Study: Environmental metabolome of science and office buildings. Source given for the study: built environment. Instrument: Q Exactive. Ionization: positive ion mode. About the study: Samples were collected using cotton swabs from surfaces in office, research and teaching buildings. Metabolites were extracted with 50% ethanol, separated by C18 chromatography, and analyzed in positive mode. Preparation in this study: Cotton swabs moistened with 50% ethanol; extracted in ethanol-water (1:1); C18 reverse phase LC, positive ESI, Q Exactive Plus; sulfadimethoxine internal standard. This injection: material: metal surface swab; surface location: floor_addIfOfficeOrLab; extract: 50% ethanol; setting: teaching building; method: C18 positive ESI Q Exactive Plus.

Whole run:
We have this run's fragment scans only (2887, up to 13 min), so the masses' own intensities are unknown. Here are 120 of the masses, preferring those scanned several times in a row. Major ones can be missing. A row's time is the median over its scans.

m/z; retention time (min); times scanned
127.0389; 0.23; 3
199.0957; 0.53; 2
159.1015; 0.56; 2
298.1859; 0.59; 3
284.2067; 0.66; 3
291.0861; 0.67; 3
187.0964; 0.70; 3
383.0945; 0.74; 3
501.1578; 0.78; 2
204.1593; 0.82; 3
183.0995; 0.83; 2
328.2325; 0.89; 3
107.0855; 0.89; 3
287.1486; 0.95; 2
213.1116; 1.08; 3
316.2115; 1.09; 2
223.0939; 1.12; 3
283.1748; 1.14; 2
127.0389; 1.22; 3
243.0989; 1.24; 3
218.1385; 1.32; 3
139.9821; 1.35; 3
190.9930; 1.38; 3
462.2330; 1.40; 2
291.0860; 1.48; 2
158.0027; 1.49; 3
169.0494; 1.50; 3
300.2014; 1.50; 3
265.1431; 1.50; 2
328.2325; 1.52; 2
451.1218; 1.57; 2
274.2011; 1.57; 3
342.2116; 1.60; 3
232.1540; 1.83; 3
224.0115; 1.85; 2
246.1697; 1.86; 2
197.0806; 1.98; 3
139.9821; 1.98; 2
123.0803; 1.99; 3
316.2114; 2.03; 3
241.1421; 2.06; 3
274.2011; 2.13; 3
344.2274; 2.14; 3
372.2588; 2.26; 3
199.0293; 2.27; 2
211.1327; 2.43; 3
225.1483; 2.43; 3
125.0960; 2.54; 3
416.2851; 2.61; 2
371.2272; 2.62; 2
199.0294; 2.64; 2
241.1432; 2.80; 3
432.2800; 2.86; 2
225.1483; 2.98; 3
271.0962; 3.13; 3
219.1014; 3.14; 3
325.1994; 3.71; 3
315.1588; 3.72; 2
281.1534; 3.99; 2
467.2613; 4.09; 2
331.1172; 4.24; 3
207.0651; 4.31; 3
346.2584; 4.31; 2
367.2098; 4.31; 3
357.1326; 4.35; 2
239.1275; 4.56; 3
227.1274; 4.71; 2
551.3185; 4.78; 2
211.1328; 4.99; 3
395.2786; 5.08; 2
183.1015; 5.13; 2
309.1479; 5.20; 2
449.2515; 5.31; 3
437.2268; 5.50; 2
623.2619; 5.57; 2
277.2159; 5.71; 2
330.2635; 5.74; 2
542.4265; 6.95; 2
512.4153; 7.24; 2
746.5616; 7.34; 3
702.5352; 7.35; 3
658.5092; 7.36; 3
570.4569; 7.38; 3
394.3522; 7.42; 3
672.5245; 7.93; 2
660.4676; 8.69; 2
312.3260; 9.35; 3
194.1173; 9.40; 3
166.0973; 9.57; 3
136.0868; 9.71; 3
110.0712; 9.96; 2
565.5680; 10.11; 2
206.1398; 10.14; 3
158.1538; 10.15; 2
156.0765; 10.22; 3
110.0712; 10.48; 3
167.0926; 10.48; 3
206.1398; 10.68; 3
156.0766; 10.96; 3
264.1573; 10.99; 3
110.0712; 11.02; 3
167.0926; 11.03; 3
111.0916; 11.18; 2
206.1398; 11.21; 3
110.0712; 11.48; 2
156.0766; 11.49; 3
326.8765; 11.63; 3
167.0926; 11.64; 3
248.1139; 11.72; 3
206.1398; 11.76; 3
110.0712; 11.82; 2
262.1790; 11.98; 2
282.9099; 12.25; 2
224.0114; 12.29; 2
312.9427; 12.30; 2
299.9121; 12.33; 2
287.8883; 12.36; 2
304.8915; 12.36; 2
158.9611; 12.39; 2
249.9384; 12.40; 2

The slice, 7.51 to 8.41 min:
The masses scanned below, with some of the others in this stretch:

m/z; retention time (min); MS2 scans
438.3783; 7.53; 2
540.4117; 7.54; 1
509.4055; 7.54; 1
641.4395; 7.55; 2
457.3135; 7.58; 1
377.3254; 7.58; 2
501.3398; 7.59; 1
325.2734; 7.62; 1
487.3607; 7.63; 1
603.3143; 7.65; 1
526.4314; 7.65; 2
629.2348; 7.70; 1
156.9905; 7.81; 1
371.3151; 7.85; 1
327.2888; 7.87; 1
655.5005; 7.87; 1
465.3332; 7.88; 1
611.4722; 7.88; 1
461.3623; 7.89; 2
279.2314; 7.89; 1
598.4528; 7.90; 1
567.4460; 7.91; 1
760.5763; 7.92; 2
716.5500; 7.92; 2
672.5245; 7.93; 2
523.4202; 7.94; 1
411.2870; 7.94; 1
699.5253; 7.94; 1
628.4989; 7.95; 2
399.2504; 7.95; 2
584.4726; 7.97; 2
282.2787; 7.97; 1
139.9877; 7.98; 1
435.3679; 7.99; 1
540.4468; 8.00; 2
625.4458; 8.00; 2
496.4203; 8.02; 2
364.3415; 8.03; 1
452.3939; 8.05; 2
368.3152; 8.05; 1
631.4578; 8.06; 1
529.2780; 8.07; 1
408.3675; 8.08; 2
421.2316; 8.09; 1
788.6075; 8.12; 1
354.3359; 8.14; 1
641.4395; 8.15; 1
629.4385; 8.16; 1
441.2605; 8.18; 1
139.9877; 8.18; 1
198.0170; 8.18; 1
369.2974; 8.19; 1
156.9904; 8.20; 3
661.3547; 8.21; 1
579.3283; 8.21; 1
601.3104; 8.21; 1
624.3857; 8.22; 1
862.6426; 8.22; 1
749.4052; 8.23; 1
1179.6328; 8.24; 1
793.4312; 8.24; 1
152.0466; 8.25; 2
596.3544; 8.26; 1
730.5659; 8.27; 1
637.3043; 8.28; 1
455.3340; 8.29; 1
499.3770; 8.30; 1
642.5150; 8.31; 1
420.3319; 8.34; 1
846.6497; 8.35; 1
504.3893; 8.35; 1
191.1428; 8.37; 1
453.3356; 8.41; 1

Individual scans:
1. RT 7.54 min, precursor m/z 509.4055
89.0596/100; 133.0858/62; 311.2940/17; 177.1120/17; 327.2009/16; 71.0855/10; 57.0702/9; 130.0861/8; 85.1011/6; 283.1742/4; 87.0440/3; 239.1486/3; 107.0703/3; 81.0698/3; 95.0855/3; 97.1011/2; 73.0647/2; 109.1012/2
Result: C27H57O8+; most likely C27H56O8 as [M+H]+. No structure assigned. A better scan would help confirm this.
Assigned peaks: 57.0702 C4H9+; 71.0855 C5H11+; 85.1011 C6H13+; 327.2009 C14H31O8+
Candidates for C27H56O8 [M+H]+, with the chance of each: CCCCCCCCCCCCCOCCOCCOCCOCCOCCOCCOCCO (0.14); CCCCCCCCCCCC(C)OCCOCCOCCOCCOCCOCCOCCO (in silico) (0.06); CC(C)CCCCCCCCCCOCCOCCOCCOCCOCCOCCOCCO (0.03); not listed (0.77)

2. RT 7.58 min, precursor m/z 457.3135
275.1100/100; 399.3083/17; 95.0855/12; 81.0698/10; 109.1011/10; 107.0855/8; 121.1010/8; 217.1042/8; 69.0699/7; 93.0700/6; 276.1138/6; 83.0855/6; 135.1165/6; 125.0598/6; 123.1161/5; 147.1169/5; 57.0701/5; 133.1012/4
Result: Fragments with one fitting formula: 135.1165 C10H15+, 125.0598 C7H9O2+, 121.1010 C9H13+, 109.1011 C8H13+, 107.0855 C8H11+, 95.0855 C7H11+, 93.0700 C7H9+, 83.0855 C6H11+, 81.0698 C6H9+, 69.0699 C5H9+. Tentative formulas, best first: C29H45O2S+ 0.08.

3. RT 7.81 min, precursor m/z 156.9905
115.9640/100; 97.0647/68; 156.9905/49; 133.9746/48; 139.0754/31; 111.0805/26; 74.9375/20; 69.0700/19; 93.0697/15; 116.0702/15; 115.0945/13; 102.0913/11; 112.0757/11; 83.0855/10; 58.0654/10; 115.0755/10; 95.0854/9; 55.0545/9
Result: Reads as inorganic or metal-containing ion. A better scan would help confirm this.

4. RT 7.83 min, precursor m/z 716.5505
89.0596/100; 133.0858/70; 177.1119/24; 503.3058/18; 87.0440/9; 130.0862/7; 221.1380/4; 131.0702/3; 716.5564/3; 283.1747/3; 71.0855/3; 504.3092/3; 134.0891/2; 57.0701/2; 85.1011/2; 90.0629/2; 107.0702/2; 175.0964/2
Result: C36H78NO12+; most likely C36H74O12 as [M+NH4]+. No structure assigned. Likely class: Organooxygen compounds.
Assigned peaks: 87.0440 C4H7O2+; 89.0596 C4H9O2+; 133.0858 C6H13O3+; 177.1119 C8H17O4+; 221.1380 C10H21O5+; 503.3058 C22H47O12+; 716.5564 C36H78NO12+ precursor
Candidates for C36H74O12 [M+NH4]+, with the chance of each: CCCCCCCCCCCCCCOCCOCCOCCOCCOCCOCCOCCOCCOCCOCCOCCO (0.46); not listed (0.54)

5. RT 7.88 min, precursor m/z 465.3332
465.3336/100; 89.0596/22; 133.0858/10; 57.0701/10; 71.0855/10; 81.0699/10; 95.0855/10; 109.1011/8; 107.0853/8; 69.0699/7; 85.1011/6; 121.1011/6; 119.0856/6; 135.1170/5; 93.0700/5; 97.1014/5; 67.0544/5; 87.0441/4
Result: Fragments with one fitting formula: 135.1170 C10H15+, 133.0858 C6H13O3+, 121.1011 C9H13+, 119.0856 C9H11+, 109.1011 C8H13+, 107.0853 C8H11+, 97.1014 C7H13+, 95.0855 C7H11+, 93.0700 C7H9+, 89.0596 C4H9O2+, 87.0441 C4H7O2+, 85.1011 C6H13+, 81.0699 C6H9+, 71.0855 C5H11+, 69.0699 C5H9+, 67.0544 C5H7+, 57.0701 C4H9+. Tentative formulas, best first: C24H50O6P+ 0.43.

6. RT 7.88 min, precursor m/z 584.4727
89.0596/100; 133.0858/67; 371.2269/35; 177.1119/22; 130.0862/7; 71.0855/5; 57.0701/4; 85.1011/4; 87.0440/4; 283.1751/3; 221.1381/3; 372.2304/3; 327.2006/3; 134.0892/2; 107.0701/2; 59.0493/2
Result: [M+NH4]+ of C30H62O9; a weak lead is CCCCCCCCCCCCCCOCCOCCOCCOCCOCCOCCOCCOCCO or something close to it.
Assigned peaks: 57.0701 C4H9+; 71.0855 C5H11+; 85.1011 C6H13+; 89.0596 C4H9O2+; 133.0858 C6H13O3+; 177.1119 C8H17O4+; 371.2269 C16H35O9+

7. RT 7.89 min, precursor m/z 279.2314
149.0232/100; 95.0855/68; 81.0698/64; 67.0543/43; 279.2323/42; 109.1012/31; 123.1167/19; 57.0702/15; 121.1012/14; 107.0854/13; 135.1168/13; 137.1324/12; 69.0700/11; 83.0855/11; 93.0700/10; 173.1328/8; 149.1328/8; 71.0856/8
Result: Composition C18H31O2+; not identified further.
Assigned peaks: 57.0702 C4H9+; 67.0543 C5H7+; 69.0700 C5H9+; 71.0856 C5H11+; 81.0698 C6H9+; 83.0855 C6H11+; 93.0700 C7H9+; 95.0855 C7H11+; 107.0854 C8H11+; 109.1012 C8H13+; 121.1012 C9H13+; 123.1167 C9H15+; 135.1168 C10H15+; 137.1324 C10H17+; 149.1328 C11H17+; 279.2323 C18H31O2+ precursor

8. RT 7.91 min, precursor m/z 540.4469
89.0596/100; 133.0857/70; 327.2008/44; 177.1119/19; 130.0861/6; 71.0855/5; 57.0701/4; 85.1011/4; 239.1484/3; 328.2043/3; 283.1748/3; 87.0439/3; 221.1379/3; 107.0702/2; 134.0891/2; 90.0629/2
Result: [M+NH4]+ of C28H58O8; a weak lead is CCCCCCCCCCCCCCOCCOCCOCCOCCOCCOCCOCCO or something close to it.
Assigned peaks: 57.0701 C4H9+; 71.0855 C5H11+; 327.2008 C14H31O8+

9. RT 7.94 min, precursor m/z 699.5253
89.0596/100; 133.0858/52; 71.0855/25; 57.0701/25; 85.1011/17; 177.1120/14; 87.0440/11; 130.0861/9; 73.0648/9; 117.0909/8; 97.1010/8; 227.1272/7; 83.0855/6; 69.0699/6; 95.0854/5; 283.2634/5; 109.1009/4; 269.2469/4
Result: Elutes with scan 4, and together they fit one molecule, C36H74O12, as [M+NH4]+ there and [M+H]+ here. [M+H]+ of C36H74O12; a weak lead is CCCCCCCCCCCCCCOCCOCCOCCOCCOCCOCCOCCOCCOCCOCCOCCO or something close to it. Likely class: Organooxygen compounds.
Assigned peaks: 57.0701 C4H9+; 69.0699 C5H9+; 71.0855 C5H11+; 73.0648 C4H9O+; 83.0855 C6H11+; 85.1011 C6H13+; 87.0440 C4H7O2+; 89.0596 C4H9O2+; 95.0854 C7H11+; 97.1010 C7H13+; 109.1009 C8H13+; 117.0909 C6H13O2+; 133.0858 C6H13O3+; 177.1120 C8H17O4+; 227.1272 C12H19O4+; 283.2634 C18H35O2+

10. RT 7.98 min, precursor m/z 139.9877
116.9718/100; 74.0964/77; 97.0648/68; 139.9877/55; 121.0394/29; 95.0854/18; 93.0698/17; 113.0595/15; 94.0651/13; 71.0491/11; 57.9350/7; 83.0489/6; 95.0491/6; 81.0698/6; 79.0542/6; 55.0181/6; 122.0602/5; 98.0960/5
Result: Reads as inorganic or metal-containing ion. A better scan would help confirm this.

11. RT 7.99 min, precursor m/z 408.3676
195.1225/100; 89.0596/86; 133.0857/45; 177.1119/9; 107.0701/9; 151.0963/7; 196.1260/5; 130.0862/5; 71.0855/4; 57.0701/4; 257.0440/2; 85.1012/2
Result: [M+NH4]+ of C22H46O5; a weak lead is 2-[2-[2-(2-tetradecoxyethoxy)ethoxy]ethoxy]ethanol, CCCCCCCCCCCCCCOCCOCCOCCOCCO or something close to it.
Assigned peaks: 57.0701 C4H9+; 71.0855 C5H11+; 107.0701 C4H11O3+; 151.0963 C6H15O4+; 195.1225 C8H19O5+

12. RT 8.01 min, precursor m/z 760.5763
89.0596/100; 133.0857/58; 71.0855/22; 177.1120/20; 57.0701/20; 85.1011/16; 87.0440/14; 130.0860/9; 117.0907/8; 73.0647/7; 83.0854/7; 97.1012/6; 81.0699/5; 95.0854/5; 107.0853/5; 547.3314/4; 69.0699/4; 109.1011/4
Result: [M+NH4]+ of C38H78O13; a weak lead is CCCCCCCCCCCCCCOCCOCCOCCOCCOCCOCCOCCOCCOCCOCCOCCOCCO or something close to it.
Assigned peaks: 57.0701 C4H9+; 69.0699 C5H9+; 71.0855 C5H11+; 73.0647 C4H9O+; 81.0699 C6H9+; 83.0854 C6H11+; 85.1011 C6H13+; 87.0440 C4H7O2+; 89.0596 C4H9O2+; 95.0854 C7H11+; 97.1012 C7H13+; 107.0853 C8H11+; 109.1011 C8H13+; 117.0907 C6H13O2+; 133.0857 C6H13O3+; 177.1120 C8H17O4+; 547.3314 C24H51O13+

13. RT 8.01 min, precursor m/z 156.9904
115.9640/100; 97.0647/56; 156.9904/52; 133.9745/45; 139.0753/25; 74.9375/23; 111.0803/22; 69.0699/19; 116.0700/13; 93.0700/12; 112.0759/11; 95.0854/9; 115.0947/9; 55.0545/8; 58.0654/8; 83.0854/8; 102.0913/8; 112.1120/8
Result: Reads as inorganic or metal-containing ion. A better scan would help confirm this.

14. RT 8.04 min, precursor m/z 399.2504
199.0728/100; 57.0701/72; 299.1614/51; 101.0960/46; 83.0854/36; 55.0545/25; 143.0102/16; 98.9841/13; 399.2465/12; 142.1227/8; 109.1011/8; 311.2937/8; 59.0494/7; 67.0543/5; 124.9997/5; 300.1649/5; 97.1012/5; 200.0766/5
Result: [M+H]+ of C18H39O7P, probably Tri(butoxyethyl)phosphate, CCCCOCCOP(=O)(OCCOCCCC)OCCOCCCC. Likely class: Organic phosphoric acids and derivatives.
Assigned peaks: 55.0545 C4H7+; 57.0701 C4H9+; 59.0494 C3H7O+; 67.0543 C5H7+; 83.0854 C6H11+; 97.1012 C7H13+; 98.9841 H4O4P+; 101.0960 C6H13O+; 109.1011 C8H13+; 124.9997 C2H6O4P+; 143.0102 C2H8O5P+; 199.0728 C6H16O5P+; 299.1614 C12H28O6P+; 399.2465 C18H40O7P+ precursor
Candidates for C18H39O7P [M+H]+, with the chance of each: Tri(butoxyethyl)phosphate, CCCCOCCOP(=O)(OCCOCCCC)OCCOCCCC (0.79); not listed (0.21)

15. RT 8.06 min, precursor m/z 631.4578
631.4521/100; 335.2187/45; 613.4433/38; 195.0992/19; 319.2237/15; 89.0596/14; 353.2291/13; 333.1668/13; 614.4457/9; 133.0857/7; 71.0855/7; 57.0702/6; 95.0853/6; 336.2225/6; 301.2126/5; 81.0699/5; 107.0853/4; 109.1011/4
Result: Fragments with one fitting formula: 133.0857 C6H13O3+, 109.1011 C8H13+, 107.0853 C8H11+, 95.0853 C7H11+, 89.0596 C4H9O2+, 81.0699 C6H9+, 71.0855 C5H11+, 57.0702 C4H9+.

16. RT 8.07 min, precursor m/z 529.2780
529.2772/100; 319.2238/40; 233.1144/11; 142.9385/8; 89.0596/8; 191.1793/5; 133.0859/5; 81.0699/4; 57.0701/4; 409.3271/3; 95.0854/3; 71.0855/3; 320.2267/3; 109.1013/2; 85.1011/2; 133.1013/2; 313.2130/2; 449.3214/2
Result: Fragments with one fitting formula: 133.1013 C10H13+, 133.0859 C6H13O3+, 109.1013 C8H13+, 95.0854 C7H11+, 89.0596 C4H9O2+, 85.1011 C6H13+, 81.0699 C6H9+, 71.0855 C5H11+, 57.0701 C4H9+.

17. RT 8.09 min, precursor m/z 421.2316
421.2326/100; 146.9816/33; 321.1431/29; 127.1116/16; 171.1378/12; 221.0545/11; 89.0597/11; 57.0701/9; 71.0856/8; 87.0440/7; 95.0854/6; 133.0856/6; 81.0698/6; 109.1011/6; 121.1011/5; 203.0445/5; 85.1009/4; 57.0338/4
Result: [M+Na]+ of C18H39O7P, probably Tri(butoxyethyl)phosphate, CCCCOCCOP(=O)(OCCOCCCC)OCCOCCCC. Likely class: Organic phosphoric acids and derivatives.
Assigned peaks: 57.0338 C3H5O+; 57.0701 C4H9+; 71.0856 C5H11+; 81.0698 C6H9+; 85.1009 C6H13+; 87.0440 C4H7O2+; 89.0597 C4H9O2+; 95.0854 C7H11+; 109.1011 C8H13+; 121.1011 C9H13+; 127.1116 C8H15O+; 133.0856 C6H13O3+; 146.9816 C2H5NaO4P+; 171.1378 C10H19O2+; 203.0445 C6H13NaO4P+; 221.0545 C6H15NaO5P+; 321.1431 C12H27NaO6P+; 421.2326 C18H39NaO7P+ precursor
Candidates for C18H39O7P [M+Na]+, with the chance of each: Tri(butoxyethyl)phosphate, CCCCOCCOP(=O)(OCCOCCCC)OCCOCCCC (0.82); not listed (0.18)

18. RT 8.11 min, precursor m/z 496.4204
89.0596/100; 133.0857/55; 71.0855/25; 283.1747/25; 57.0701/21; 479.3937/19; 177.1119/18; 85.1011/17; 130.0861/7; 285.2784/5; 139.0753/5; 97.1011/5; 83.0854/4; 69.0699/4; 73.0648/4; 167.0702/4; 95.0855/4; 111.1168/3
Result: [M+NH4]+ of C26H54O7; a weak lead is 3,6,9,12,15,18-Hexaoxadotriacontan-1-ol, CCCCCCCCCCCCCCOCCOCCOCCOCCOCCOCCO or something close to it.
Assigned peaks: 57.0701 C4H9+; 69.0699 C5H9+; 71.0855 C5H11+; 83.0854 C6H11+; 85.1011 C6H13+; 97.1011 C7H13+; 139.0753 C8H11O2+; 283.1747 C12H27O7+; 479.3937 C26H55O7+

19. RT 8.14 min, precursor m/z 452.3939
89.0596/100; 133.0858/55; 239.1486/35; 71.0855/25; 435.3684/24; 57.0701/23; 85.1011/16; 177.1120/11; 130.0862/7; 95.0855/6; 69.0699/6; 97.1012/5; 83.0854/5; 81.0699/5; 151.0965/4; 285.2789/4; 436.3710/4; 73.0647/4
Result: [M+NH4]+ of C24H50O6; a weak lead is CCCCCCCCCCCCCCOCCOCCOCCOCCOCCO or something close to it.
Assigned peaks: 57.0701 C4H9+; 69.0699 C5H9+; 71.0855 C5H11+; 81.0699 C6H9+; 83.0854 C6H11+; 85.1011 C6H13+; 95.0855 C7H11+; 97.1012 C7H13+; 151.0965 C6H15O4+; 239.1486 C10H23O6+; 435.3684 C24H51O6+

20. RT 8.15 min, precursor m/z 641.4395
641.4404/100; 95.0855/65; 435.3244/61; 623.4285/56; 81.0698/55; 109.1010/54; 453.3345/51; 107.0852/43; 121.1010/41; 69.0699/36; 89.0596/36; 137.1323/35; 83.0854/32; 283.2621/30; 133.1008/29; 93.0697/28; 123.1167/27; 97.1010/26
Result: Ion formula probably C39H61O7+.
Assigned peaks: 69.0699 C5H9+; 81.0698 C6H9+; 83.0854 C6H11+; 93.0697 C7H9+; 95.0855 C7H11+; 97.1010 C7H13+; 107.0852 C8H11+; 109.1010 C8H13+; 121.1010 C9H13+; 123.1167 C9H15+; 133.1008 C10H13+; 137.1323 C10H17+; 283.2621 C18H35O2+; 435.3244 C30H43O2+; 453.3345 C30H45O3+; 623.4285 C39H59O6+; 641.4404 C39H61O7+ precursor

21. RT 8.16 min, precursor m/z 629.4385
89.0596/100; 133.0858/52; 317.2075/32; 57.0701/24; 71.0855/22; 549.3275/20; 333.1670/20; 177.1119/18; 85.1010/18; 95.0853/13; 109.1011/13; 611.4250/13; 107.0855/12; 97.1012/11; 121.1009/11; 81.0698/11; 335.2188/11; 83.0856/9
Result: Fragments with one fitting formula: 133.0858 C6H13O3+, 121.1009 C9H13+, 109.1011 C8H13+, 107.0855 C8H11+, 97.1012 C7H13+, 95.0853 C7H11+, 89.0596 C4H9O2+, 85.1010 C6H13+, 83.0856 C6H11+, 81.0698 C6H9+, 71.0855 C5H11+, 57.0701 C4H9+.

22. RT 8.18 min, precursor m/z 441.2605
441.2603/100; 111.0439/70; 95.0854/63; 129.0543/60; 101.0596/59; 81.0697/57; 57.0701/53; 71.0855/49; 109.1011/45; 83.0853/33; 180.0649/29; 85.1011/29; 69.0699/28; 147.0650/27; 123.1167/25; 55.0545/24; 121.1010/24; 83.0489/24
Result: Fragments with one fitting formula: 147.0650 C6H11O4+, 129.0543 C6H9O3+, 123.1167 C9H15+, 121.1010 C9H13+, 111.0439 C6H7O2+, 109.1011 C8H13+, 101.0596 C5H9O2+, 95.0854 C7H11+, 85.1011 C6H13+, 83.0853 C6H11+, 83.0489 C5H7O+, 81.0697 C6H9+, 71.0855 C5H11+, 69.0699 C5H9+, 57.0701 C4H9+, 55.0545 C4H7+. Tentative formulas, best first: C20H42O8P+ 0.43; C22H37N2O7+ 0.09.

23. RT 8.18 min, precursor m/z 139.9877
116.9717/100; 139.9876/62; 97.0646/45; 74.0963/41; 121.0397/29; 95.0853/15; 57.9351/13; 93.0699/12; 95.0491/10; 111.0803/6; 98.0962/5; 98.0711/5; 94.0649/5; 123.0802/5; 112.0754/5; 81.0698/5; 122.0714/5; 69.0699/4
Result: Reads as inorganic or metal-containing ion. A better scan would help confirm this.

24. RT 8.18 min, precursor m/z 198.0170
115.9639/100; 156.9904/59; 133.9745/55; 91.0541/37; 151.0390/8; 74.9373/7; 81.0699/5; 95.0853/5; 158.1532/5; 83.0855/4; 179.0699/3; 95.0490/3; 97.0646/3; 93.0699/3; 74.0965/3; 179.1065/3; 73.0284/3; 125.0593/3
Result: No annotation.

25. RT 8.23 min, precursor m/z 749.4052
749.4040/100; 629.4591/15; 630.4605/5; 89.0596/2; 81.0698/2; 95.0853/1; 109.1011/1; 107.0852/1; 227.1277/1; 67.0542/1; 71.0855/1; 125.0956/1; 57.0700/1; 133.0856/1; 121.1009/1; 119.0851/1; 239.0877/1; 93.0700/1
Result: Fragments with one fitting formula: 133.0856 C6H13O3+, 125.0956 C8H13O+, 121.1009 C9H13+, 119.0851 C9H11+, 109.1011 C8H13+, 107.0852 C8H11+, 95.0853 C7H11+, 93.0700 C7H9+, 89.0596 C4H9O2+, 81.0698 C6H9+, 71.0855 C5H11+, 67.0542 C5H7+, 57.0700 C4H9+.

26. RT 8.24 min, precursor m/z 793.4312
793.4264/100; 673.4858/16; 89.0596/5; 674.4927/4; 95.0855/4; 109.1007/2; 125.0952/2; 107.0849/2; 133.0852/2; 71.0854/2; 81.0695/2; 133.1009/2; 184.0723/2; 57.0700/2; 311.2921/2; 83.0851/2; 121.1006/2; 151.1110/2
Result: Fragments with one fitting formula: 133.1009 C10H13+, 121.1006 C9H13+, 109.1007 C8H13+, 107.0849 C8H11+, 95.0855 C7H11+, 89.0596 C4H9O2+, 83.0851 C6H11+, 81.0695 C6H9+, 71.0854 C5H11+, 57.0700 C4H9+.

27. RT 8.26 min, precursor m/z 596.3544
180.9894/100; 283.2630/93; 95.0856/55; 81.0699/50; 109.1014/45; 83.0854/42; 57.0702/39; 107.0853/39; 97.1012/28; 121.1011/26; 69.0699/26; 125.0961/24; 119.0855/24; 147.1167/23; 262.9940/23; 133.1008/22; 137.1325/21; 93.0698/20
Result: Ion formula probably C28H55NO10P+. This ion alone may not settle the call.
Assigned peaks: 57.0702 C4H9+; 69.0699 C5H9+; 81.0699 C6H9+; 83.0854 C6H11+; 93.0698 C7H9+; 95.0856 C7H11+; 97.1012 C7H13+; 107.0853 C8H11+; 109.1014 C8H13+; 119.0855 C9H11+; 121.1011 C9H13+; 125.0961 C8H13O+; 133.1008 C10H13+; 137.1325 C10H17+; 147.1167 C11H15+; 180.9894 C4H6O6P+; 262.9940 C8H8O8P+; 283.2630 C18H35O2+

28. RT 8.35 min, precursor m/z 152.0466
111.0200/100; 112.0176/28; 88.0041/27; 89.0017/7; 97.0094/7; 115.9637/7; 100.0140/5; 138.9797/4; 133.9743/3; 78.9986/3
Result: Tentative formulas, best first: C9H7NNa+ 0.08.

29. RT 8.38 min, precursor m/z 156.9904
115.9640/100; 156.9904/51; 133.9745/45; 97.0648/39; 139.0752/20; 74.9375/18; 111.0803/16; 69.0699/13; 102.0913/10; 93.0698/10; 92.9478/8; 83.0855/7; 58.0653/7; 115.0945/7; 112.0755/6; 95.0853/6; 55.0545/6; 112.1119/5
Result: Unassigned.

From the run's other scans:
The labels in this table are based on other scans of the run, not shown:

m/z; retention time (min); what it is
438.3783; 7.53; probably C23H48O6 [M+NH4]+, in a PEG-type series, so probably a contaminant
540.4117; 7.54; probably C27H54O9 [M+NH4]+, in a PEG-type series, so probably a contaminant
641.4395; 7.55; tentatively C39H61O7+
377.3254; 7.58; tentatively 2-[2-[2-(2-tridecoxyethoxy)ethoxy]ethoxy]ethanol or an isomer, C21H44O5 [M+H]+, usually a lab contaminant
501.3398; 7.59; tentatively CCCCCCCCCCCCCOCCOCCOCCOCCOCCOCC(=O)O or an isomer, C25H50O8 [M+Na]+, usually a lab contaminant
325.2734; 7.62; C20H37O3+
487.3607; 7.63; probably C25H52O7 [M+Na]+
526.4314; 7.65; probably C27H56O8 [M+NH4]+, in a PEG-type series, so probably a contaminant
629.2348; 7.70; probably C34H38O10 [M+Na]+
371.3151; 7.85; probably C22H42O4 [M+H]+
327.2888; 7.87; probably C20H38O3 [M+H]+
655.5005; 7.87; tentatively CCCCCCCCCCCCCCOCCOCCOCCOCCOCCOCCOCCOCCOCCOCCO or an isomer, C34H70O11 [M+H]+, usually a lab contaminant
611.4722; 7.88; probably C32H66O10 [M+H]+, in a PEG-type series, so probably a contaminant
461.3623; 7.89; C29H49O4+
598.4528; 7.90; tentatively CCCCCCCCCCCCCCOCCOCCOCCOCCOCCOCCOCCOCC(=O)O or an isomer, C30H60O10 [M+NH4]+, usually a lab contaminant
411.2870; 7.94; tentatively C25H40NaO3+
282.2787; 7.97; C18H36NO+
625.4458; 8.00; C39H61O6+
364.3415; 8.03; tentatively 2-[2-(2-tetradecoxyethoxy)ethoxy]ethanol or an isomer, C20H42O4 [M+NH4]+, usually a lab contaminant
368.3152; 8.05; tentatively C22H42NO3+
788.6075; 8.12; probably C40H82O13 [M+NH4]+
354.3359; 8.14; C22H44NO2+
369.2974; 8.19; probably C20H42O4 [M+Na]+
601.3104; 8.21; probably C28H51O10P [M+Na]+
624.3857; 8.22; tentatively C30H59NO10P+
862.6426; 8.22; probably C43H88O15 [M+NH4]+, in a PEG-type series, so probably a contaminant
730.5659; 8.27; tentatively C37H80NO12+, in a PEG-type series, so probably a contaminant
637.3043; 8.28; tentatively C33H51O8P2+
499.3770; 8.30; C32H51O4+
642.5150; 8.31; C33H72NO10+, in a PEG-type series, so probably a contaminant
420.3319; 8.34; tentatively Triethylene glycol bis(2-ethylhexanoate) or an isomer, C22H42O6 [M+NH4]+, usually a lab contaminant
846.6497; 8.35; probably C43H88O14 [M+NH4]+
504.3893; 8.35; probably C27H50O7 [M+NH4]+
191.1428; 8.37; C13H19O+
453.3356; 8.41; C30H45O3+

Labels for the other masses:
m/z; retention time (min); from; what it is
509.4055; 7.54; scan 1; probably C27H56O8 [M+H]+, in a PEG-type series, so probably a contaminant
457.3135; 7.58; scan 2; unassigned
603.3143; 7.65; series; likely an ethoxylated polymer, one of a series with steps of C2H4O
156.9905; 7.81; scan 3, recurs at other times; probably an inorganic or metal-containing ion (perhaps background, or a peak's tail)
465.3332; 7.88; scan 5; unassigned
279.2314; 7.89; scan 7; C18H31O2+
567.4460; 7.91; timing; probably [M+H]+ of the molecule that gives 584.4726 (tentatively CCCCCCCCCCCCCCOCCOCCOCCOCCOCCOCCOCCOCCO or an isomer), usually a lab contaminant
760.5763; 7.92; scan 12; tentatively CCCCCCCCCCCCCCOCCOCCOCCOCCOCCOCCOCCOCCOCCOCCOCCOCCO or an isomer, C38H78O13 [M+NH4]+, usually a lab contaminant
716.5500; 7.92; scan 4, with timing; probably [M+NH4]+ of the molecule that gives 699.5253 (C36H74O12), usually a lab contaminant
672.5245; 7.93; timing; probably [M+NH4]+ of the molecule that gives 655.5005 (C34H70O11), usually a lab contaminant
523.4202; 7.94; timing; probably [M+H]+ of the molecule that gives 540.4468 (tentatively CCCCCCCCCCCCCCOCCOCCOCCOCCOCCOCCOCCO or an isomer), usually a lab contaminant
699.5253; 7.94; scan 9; tentatively CCCCCCCCCCCCCCOCCOCCOCCOCCOCCOCCOCCOCCOCCOCCOCCO or an isomer, C36H74O12 [M+H]+, usually a lab contaminant
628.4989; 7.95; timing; probably [M+NH4]+ of the molecule that gives 611.4722 (C32H66O10), in a PEG-type series, so probably a contaminant
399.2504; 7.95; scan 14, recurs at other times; likely Tri(butoxyethyl)phosphate, C18H39O7P [M+H]+, usually a lab contaminant (perhaps background, or a peak's tail)
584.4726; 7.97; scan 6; tentatively CCCCCCCCCCCCCCOCCOCCOCCOCCOCCOCCOCCOCCO or an isomer, C30H62O9 [M+NH4]+, usually a lab contaminant
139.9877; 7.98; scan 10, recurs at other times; probably an inorganic or metal-containing ion (perhaps background, or a peak's tail)
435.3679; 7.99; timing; probably [M+H]+ of the molecule that gives 452.3939 (tentatively CCCCCCCCCCCCCCOCCOCCOCCOCCOCCO or an isomer), usually a lab contaminant
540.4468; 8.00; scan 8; tentatively CCCCCCCCCCCCCCOCCOCCOCCOCCOCCOCCOCCO or an isomer, C28H58O8 [M+NH4]+, usually a lab contaminant
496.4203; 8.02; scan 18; tentatively 3,6,9,12,15,18-Hexaoxadotriacontan-1-ol or an isomer, C26H54O7 [M+NH4]+, usually a lab contaminant
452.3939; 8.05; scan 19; tentatively CCCCCCCCCCCCCCOCCOCCOCCOCCOCCO or an isomer, C24H50O6 [M+NH4]+, usually a lab contaminant
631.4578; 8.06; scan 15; unassigned
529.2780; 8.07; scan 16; unassigned
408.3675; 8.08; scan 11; tentatively 2-[2-[2-(2-tetradecoxyethoxy)ethoxy]ethoxy]ethanol or an isomer, C22H46O5 [M+NH4]+, usually a lab contaminant
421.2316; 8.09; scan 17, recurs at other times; likely Tri(butoxyethyl)phosphate, C18H39O7P [M+Na]+, usually a lab contaminant (perhaps background, or a peak's tail)
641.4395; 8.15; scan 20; tentatively C39H61O7+
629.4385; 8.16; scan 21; unassigned
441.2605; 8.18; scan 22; unassigned
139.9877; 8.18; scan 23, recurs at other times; probably an inorganic or metal-containing ion (perhaps background, or a peak's tail)
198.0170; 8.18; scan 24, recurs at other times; unassigned (perhaps background, or a peak's tail)
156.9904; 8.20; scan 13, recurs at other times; probably an inorganic or metal-containing ion (perhaps background, or a peak's tail)
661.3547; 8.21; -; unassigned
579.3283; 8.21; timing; probably [M+H]+ of the molecule that gives 601.3104 (C28H51O10P)
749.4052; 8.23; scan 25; unassigned
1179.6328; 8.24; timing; probably [2M+Na]+ of the molecule that gives 601.3104 (C28H51O10P)
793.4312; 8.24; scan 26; unassigned
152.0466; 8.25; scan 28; unassigned
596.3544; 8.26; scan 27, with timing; probably [M+NH4]+ of the molecule that gives 601.3104 (C28H51O10P)
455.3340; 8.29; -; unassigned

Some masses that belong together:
- At 7.87 min, 2 masses probably come from one molecule, tentatively CCCCCCCCCCCCCCOCCOCCOCCOCCOCCOCCOCCOCCOCCOCCO or an isomer (C34H70O11), usually a lab contaminant: 655.5005 [M+H]+ and 672.5245 [M+NH4]+.
- At 7.88 min, 2 masses probably come from one molecule, C32H66O10, in a PEG-type series, so probably a contaminant: 611.4722 [M+H]+ and 628.4989 [M+NH4]+.
- At 7.94 min, 2 masses probably come from one molecule, tentatively CCCCCCCCCCCCCCOCCOCCOCCOCCOCCOCCOCCOCCOCCOCCOCCO or an isomer (C36H74O12), usually a lab contaminant: 699.5253 [M+H]+ and 716.5500 [M+NH4]+.
- At 7.97 min, 2 masses probably come from one molecule, tentatively CCCCCCCCCCCCCCOCCOCCOCCOCCOCCOCCOCCOCCO or an isomer (C30H62O9), usually a lab contaminant: 584.4726 [M+NH4]+ and 567.4460 [M+H]+.
- At 8.00 min, 2 masses probably come from one molecule, tentatively CCCCCCCCCCCCCCOCCOCCOCCOCCOCCOCCOCCO or an isomer (C28H58O8), usually a lab contaminant: 540.4468 [M+NH4]+ and 523.4202 [M+H]+.
- At 8.05 min, 2 masses probably come from one molecule, tentatively CCCCCCCCCCCCCCOCCOCCOCCOCCOCCO or an isomer (C24H50O6), usually a lab contaminant: 452.3939 [M+NH4]+ and 435.3679 [M+H]+.
- At 8.21 min, 4 masses probably come from one molecule, C28H51O10P: 601.3104 [M+Na]+, 579.3283 [M+H]+, 596.3544 [M+NH4]+ and 1179.6328 [2M+Na]+.